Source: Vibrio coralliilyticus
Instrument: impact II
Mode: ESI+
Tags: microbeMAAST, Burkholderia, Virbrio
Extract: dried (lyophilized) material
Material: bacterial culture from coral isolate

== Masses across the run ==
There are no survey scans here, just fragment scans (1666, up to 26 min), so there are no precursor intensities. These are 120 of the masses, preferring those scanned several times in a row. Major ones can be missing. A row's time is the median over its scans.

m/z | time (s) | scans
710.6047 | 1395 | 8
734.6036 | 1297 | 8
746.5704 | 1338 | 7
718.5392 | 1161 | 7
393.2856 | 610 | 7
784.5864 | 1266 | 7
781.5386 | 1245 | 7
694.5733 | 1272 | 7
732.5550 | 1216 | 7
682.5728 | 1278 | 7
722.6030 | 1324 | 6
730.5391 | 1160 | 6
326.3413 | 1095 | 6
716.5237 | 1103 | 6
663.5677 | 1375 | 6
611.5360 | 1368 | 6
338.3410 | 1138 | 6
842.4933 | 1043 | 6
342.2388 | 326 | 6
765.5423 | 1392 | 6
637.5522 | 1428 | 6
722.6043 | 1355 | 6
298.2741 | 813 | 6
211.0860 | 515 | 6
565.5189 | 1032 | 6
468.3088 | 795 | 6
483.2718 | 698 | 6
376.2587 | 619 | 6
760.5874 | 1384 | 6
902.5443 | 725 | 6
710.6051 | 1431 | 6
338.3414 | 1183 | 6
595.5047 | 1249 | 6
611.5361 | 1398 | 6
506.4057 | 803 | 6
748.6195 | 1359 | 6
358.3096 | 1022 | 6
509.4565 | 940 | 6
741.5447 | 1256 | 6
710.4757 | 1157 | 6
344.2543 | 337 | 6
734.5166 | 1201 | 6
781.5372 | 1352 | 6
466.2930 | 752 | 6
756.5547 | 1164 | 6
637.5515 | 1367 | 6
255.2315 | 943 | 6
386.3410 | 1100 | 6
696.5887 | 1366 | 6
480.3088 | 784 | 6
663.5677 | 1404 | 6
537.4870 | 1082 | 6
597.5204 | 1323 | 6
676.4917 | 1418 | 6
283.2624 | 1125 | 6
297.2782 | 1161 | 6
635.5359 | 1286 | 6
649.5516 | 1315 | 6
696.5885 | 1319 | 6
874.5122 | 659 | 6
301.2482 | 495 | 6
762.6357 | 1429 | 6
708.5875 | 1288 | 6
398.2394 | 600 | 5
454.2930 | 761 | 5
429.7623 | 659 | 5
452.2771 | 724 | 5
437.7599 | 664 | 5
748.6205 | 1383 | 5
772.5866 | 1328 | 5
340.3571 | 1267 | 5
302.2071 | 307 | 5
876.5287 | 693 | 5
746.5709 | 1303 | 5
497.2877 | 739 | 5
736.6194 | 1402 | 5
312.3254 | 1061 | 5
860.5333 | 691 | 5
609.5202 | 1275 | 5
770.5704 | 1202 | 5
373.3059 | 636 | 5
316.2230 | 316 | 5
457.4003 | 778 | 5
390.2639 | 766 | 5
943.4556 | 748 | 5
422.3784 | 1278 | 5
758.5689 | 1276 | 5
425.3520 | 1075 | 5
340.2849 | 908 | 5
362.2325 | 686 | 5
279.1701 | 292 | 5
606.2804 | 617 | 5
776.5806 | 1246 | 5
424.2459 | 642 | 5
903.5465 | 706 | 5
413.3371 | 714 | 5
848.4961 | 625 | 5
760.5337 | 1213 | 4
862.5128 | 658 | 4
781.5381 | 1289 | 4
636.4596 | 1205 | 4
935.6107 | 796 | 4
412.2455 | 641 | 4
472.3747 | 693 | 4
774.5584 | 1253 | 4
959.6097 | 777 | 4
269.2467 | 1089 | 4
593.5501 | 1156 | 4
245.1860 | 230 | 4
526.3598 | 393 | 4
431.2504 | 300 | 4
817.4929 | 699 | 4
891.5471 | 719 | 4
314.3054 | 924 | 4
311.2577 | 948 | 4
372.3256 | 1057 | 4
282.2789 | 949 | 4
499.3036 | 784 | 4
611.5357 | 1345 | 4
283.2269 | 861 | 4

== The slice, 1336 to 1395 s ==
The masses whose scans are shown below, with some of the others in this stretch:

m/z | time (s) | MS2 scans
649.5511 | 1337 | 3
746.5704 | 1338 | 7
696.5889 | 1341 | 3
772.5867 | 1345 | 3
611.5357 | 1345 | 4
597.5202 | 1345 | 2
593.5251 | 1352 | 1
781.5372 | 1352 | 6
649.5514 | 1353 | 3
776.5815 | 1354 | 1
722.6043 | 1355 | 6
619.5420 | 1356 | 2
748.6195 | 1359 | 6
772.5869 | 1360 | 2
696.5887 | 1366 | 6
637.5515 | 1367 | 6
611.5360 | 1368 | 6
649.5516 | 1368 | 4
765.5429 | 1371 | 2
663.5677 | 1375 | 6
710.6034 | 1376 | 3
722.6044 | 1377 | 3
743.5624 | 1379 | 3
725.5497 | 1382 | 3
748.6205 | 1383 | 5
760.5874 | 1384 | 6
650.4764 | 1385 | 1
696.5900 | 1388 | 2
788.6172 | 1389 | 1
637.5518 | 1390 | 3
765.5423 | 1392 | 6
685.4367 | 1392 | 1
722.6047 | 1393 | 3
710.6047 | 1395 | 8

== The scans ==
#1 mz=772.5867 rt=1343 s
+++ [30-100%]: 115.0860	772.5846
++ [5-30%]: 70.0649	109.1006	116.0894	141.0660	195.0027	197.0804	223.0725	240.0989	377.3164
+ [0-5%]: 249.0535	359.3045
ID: Fragments with one fitting formula: 115.0860 C5H11N2O+, 109.1006 C8H13+, 70.0649 C4H8N+. Commonly read as 70.0649 (proline immonium), though other structures fit.

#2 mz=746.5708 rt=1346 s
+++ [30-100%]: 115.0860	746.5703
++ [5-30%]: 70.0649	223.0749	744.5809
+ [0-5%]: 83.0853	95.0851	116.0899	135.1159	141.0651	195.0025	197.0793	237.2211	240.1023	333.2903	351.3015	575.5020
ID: Fragments with one fitting formula: 115.0860 C5H11N2O+, 70.0649 C4H8N+.

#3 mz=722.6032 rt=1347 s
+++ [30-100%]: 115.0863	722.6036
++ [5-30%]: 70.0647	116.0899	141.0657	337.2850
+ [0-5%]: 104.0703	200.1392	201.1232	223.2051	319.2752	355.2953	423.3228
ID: Fragments with one fitting formula: 141.0657 C6H9N2O2+, 115.0863 C5H11N2O+, 70.0647 C4H8N+.

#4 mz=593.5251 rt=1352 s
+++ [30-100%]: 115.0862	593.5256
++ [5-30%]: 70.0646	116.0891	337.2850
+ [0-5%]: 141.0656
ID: Ion formula probably C36H69N2O4+.
Structure candidates for C36H68N2O4 [M+H]+, most likely first: 12% CCCCCCCCCCCCCCCC(=O)OC(CCCCCCCCCCCC)CC(=O)NC1CCCNC1=O (in silico) | 88% other
Assigned peaks: 70.0646 = C4H8N+ | 115.0862 = C5H11N2O+ | 141.0656 = C6H9N2O2+ | 337.2850 = C20H37N2O2+ | 593.5256 = precursor

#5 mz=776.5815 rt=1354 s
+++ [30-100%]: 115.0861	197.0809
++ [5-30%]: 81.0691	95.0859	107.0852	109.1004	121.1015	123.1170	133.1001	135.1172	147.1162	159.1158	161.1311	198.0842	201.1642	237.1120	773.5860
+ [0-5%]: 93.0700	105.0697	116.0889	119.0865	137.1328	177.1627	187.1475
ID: Fragments with one fitting formula: 159.1158 C12H15+, 147.1162 C11H15+, 135.1172 C10H15+, 133.1001 C10H13+, 123.1170 C9H15+, 121.1015 C9H13+, 115.0861 C5H11N2O+, 109.1004 C8H13+, 107.0852 C8H11+, 95.0859 C7H11+, 81.0691 C6H9+.

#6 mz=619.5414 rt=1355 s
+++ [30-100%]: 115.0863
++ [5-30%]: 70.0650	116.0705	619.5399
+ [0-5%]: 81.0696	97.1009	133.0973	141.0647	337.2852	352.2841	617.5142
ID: Ion formula probably C38H71N2O4+. This ion alone may not settle the call.
Assigned peaks: 70.0650 = C4H8N+ | 115.0863 = C5H11N2O+ | 116.0705 = C5H10NO2+ | 133.0973 = C5H13N2O2+ | 141.0647 = C6H9N2O2+ | 337.2852 = C20H37N2O2+ | 619.5399 = precursor

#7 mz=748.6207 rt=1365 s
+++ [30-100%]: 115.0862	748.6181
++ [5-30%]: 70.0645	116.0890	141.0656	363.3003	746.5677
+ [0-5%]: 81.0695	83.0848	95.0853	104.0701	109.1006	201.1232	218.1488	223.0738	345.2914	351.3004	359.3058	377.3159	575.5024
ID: Fragments with one fitting formula: 141.0656 C6H9N2O2+, 115.0862 C5H11N2O+, 70.0645 C4H8N+.

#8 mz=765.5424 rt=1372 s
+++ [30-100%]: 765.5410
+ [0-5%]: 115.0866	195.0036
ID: Ion formula probably C49H74NaO5+. This ion alone may not settle the call.

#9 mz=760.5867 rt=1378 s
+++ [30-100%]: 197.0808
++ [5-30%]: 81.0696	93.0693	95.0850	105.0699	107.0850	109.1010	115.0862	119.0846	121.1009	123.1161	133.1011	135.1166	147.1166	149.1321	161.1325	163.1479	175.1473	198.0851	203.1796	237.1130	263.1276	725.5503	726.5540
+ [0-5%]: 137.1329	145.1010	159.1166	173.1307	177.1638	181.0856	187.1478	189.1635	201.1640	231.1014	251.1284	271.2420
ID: Ion formula probably C49H78NO5+. A better scan would help confirm this.
Assigned peaks: 81.0696 = C6H9+ | 93.0693 = C7H9+ | 95.0850 = C7H11+ | 105.0699 = C8H9+ | 107.0850 = C8H11+ | 109.1010 = C8H13+ | 119.0846 = C9H11+ | 121.1009 = C9H13+ | 123.1161 = C9H15+ | 133.1011 = C10H13+ | 135.1166 = C10H15+ | 137.1329 = C10H17+ | 147.1166 = C11H15+ | 149.1321 = C11H17+ | 159.1166 = C12H15+ | 161.1325 = C12H17+ | 163.1479 = C12H19+ | 175.1473 = C13H19+ | 177.1638 = C13H21+ | 187.1478 = C14H19+ | 189.1635 = C14H21+ | 197.0808 = C10H13O4+ | 203.1796 = C15H23+ | 263.1276 = C15H19O4+ | 725.5503 = C49H73O4+ (H2O + NH3 lost)

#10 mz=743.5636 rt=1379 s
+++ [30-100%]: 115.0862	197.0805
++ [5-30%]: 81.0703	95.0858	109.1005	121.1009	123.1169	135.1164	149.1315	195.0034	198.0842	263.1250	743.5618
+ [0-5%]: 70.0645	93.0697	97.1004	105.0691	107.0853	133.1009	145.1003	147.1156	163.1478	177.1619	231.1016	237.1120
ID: Ion formula probably C49H75O5+. This ion alone may not settle the call.
Assigned peaks: 81.0703 = C6H9+ | 95.0858 = C7H11+ | 107.0853 = C8H11+ | 109.1005 = C8H13+ | 121.1009 = C9H13+ | 123.1169 = C9H15+ | 135.1164 = C10H15+ | 147.1156 = C11H15+ | 149.1315 = C11H17+ | 163.1478 = C12H19+ | 197.0805 = C10H13O4+ | 237.1120 = C13H17O4+ | 743.5618 = precursor

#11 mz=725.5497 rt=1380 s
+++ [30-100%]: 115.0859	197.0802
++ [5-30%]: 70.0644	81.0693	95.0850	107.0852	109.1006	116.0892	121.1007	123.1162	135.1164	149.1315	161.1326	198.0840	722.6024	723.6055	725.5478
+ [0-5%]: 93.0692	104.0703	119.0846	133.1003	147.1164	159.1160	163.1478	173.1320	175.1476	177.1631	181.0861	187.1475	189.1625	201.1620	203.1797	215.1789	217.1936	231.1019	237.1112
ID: Fragments with one fitting formula: 161.1326 C12H17+, 149.1315 C11H17+, 135.1164 C10H15+, 123.1162 C9H15+, 121.1007 C9H13+, 115.0859 C5H11N2O+, 109.1006 C8H13+, 107.0852 C8H11+, 95.0850 C7H11+, 81.0693 C6H9+, 70.0644 C4H8N+.

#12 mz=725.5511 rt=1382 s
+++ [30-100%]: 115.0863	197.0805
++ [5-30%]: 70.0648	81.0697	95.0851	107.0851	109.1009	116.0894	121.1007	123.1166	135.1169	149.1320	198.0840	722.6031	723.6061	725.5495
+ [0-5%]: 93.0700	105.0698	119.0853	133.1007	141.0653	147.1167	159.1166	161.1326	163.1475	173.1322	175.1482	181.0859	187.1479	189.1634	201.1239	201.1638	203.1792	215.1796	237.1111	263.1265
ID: Fragments with one fitting formula: 149.1320 C11H17+, 135.1169 C10H15+, 123.1166 C9H15+, 121.1007 C9H13+, 115.0863 C5H11N2O+, 109.1009 C8H13+, 107.0851 C8H11+, 95.0851 C7H11+, 81.0697 C6H9+, 70.0648 C4H8N+.

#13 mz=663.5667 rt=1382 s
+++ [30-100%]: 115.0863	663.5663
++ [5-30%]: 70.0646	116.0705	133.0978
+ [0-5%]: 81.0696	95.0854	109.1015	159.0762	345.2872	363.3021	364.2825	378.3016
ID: Likely formula C40H74N2O5 ([M+H]+, ion C40H75N2O5+).
Structure candidates for C40H74N2O5 [M+H]+, most likely first: 8% CCCCCCCC=CCCCCCCCC(=O)OC(C=CCCCCCCCC)CCCCCCC(=O)NC(CCCN)C(=O)O | 4% CCCCCC=CCC=CCCCCCCCC(=O)OC(CCCCCCCC)CCCCCCCC(=O)NC(CCCN)C(=O)O | 3% CCCCCC=CCC=CCCCCCCCCCCCC(=O)OC(CCCCCC)CCCCCC(=O)NC(CCCN)C(=O)O | 85% other
Assigned peaks: 70.0646 = C4H8N+ | 95.0854 = C7H11+ | 115.0863 = C5H11N2O+ | 116.0705 = C5H10NO2+ | 159.0762 = C6H11N2O3+ | 364.2825 = C22H38NO3+ | 663.5663 = precursor

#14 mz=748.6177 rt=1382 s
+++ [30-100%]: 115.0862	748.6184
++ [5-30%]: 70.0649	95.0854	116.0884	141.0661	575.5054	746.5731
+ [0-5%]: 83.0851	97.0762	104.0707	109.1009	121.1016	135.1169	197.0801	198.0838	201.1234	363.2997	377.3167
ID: Fragments with one fitting formula: 115.0862 C5H11N2O+, 95.0854 C7H11+, 70.0649 C4H8N+.

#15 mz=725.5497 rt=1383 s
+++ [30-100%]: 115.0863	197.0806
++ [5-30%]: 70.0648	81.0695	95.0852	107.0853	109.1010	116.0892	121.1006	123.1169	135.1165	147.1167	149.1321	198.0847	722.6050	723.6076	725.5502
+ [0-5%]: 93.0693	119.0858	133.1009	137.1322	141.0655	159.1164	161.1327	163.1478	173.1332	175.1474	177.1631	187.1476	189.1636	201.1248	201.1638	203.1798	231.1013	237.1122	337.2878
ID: Fragments with one fitting formula: 149.1321 C11H17+, 147.1167 C11H15+, 135.1165 C10H15+, 123.1169 C9H15+, 121.1006 C9H13+, 115.0863 C5H11N2O+, 109.1010 C8H13+, 107.0853 C8H11+, 95.0852 C7H11+, 81.0695 C6H9+, 70.0648 C4H8N+.

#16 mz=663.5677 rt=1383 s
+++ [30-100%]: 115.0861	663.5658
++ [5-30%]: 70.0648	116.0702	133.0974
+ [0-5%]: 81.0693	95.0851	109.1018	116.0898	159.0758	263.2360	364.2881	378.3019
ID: Likely formula C40H74N2O5 ([M+H]+, ion C40H75N2O5+).
Structure candidates for C40H74N2O5 [M+H]+, most likely first: 8% CCCCCCCC=CCCCCCCCC(=O)OC(C=CCCCCCCCC)CCCCCCC(=O)NC(CCCN)C(=O)O | 4% CCCCCC=CCC=CCCCCCCCC(=O)OC(CCCCCCCC)CCCCCCCC(=O)NC(CCCN)C(=O)O | 3% CCCCCC=CCC=CCCCCCCCCCCCC(=O)OC(CCCCCC)CCCCCC(=O)NC(CCCN)C(=O)O | 85% other
Assigned peaks: 70.0648 = C4H8N+ | 81.0693 = C6H9+ | 95.0851 = C7H11+ | 115.0861 = C5H11N2O+ | 116.0702 = C5H10NO2+ | 133.0974 = C5H13N2O2+ | 159.0758 = C6H11N2O3+ | 663.5658 = precursor

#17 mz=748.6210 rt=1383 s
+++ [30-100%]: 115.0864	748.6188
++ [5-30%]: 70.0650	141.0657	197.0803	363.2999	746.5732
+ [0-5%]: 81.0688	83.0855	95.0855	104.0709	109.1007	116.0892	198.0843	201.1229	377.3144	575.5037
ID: Fragments with one fitting formula: 141.0657 C6H9N2O2+, 115.0864 C5H11N2O+, 70.0650 C4H8N+.

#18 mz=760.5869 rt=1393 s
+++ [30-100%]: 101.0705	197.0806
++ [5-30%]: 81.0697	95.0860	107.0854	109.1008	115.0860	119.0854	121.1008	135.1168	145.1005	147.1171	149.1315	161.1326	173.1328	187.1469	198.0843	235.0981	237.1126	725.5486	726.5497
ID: Ion formula probably C49H78NO5+.
Assigned peaks: 81.0697 = C6H9+ | 95.0860 = C7H11+ | 107.0854 = C8H11+ | 109.1008 = C8H13+ | 119.0854 = C9H11+ | 121.1008 = C9H13+ | 135.1168 = C10H15+ | 145.1005 = C11H13+ | 147.1171 = C11H15+ | 149.1315 = C11H17+ | 161.1326 = C12H17+ | 173.1328 = C13H17+ | 187.1469 = C14H19+ | 197.0806 = C10H13O4+ | 725.5486 = C49H73O4+ (H2O + NH3 lost)

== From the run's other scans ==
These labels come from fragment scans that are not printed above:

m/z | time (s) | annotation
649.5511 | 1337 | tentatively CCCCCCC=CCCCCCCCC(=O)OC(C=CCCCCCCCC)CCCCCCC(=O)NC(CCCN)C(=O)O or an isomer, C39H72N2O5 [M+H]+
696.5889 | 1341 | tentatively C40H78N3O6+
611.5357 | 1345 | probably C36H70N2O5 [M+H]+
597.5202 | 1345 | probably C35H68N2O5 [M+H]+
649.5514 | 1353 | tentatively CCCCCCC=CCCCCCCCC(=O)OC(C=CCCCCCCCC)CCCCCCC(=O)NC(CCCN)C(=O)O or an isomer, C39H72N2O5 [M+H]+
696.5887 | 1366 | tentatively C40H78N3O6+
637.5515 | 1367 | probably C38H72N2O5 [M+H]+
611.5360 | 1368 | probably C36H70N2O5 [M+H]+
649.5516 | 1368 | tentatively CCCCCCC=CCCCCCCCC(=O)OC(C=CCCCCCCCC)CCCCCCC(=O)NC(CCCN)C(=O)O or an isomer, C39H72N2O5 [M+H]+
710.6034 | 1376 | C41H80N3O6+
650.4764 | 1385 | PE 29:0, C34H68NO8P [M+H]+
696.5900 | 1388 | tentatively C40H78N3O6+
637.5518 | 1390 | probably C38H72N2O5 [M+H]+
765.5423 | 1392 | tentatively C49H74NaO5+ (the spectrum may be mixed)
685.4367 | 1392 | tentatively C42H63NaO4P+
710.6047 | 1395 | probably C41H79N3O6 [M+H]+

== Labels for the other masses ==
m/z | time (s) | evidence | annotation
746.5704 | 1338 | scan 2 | unlabelled
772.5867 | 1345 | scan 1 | unlabelled
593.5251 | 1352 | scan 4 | tentatively C36H69N2O4+
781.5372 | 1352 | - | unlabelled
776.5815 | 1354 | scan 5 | unlabelled
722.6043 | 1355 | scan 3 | unlabelled
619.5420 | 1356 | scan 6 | tentatively C38H71N2O4+
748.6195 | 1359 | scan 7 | unlabelled
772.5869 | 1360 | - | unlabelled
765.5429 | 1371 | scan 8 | tentatively C49H74NaO5+
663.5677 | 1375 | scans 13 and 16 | probably C40H74N2O5 [M+H]+
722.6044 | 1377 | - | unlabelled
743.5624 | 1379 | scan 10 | tentatively C49H75O5+
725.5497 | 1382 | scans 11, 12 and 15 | unlabelled
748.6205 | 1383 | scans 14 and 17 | unlabelled
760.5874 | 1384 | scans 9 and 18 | tentatively C49H78NO5+
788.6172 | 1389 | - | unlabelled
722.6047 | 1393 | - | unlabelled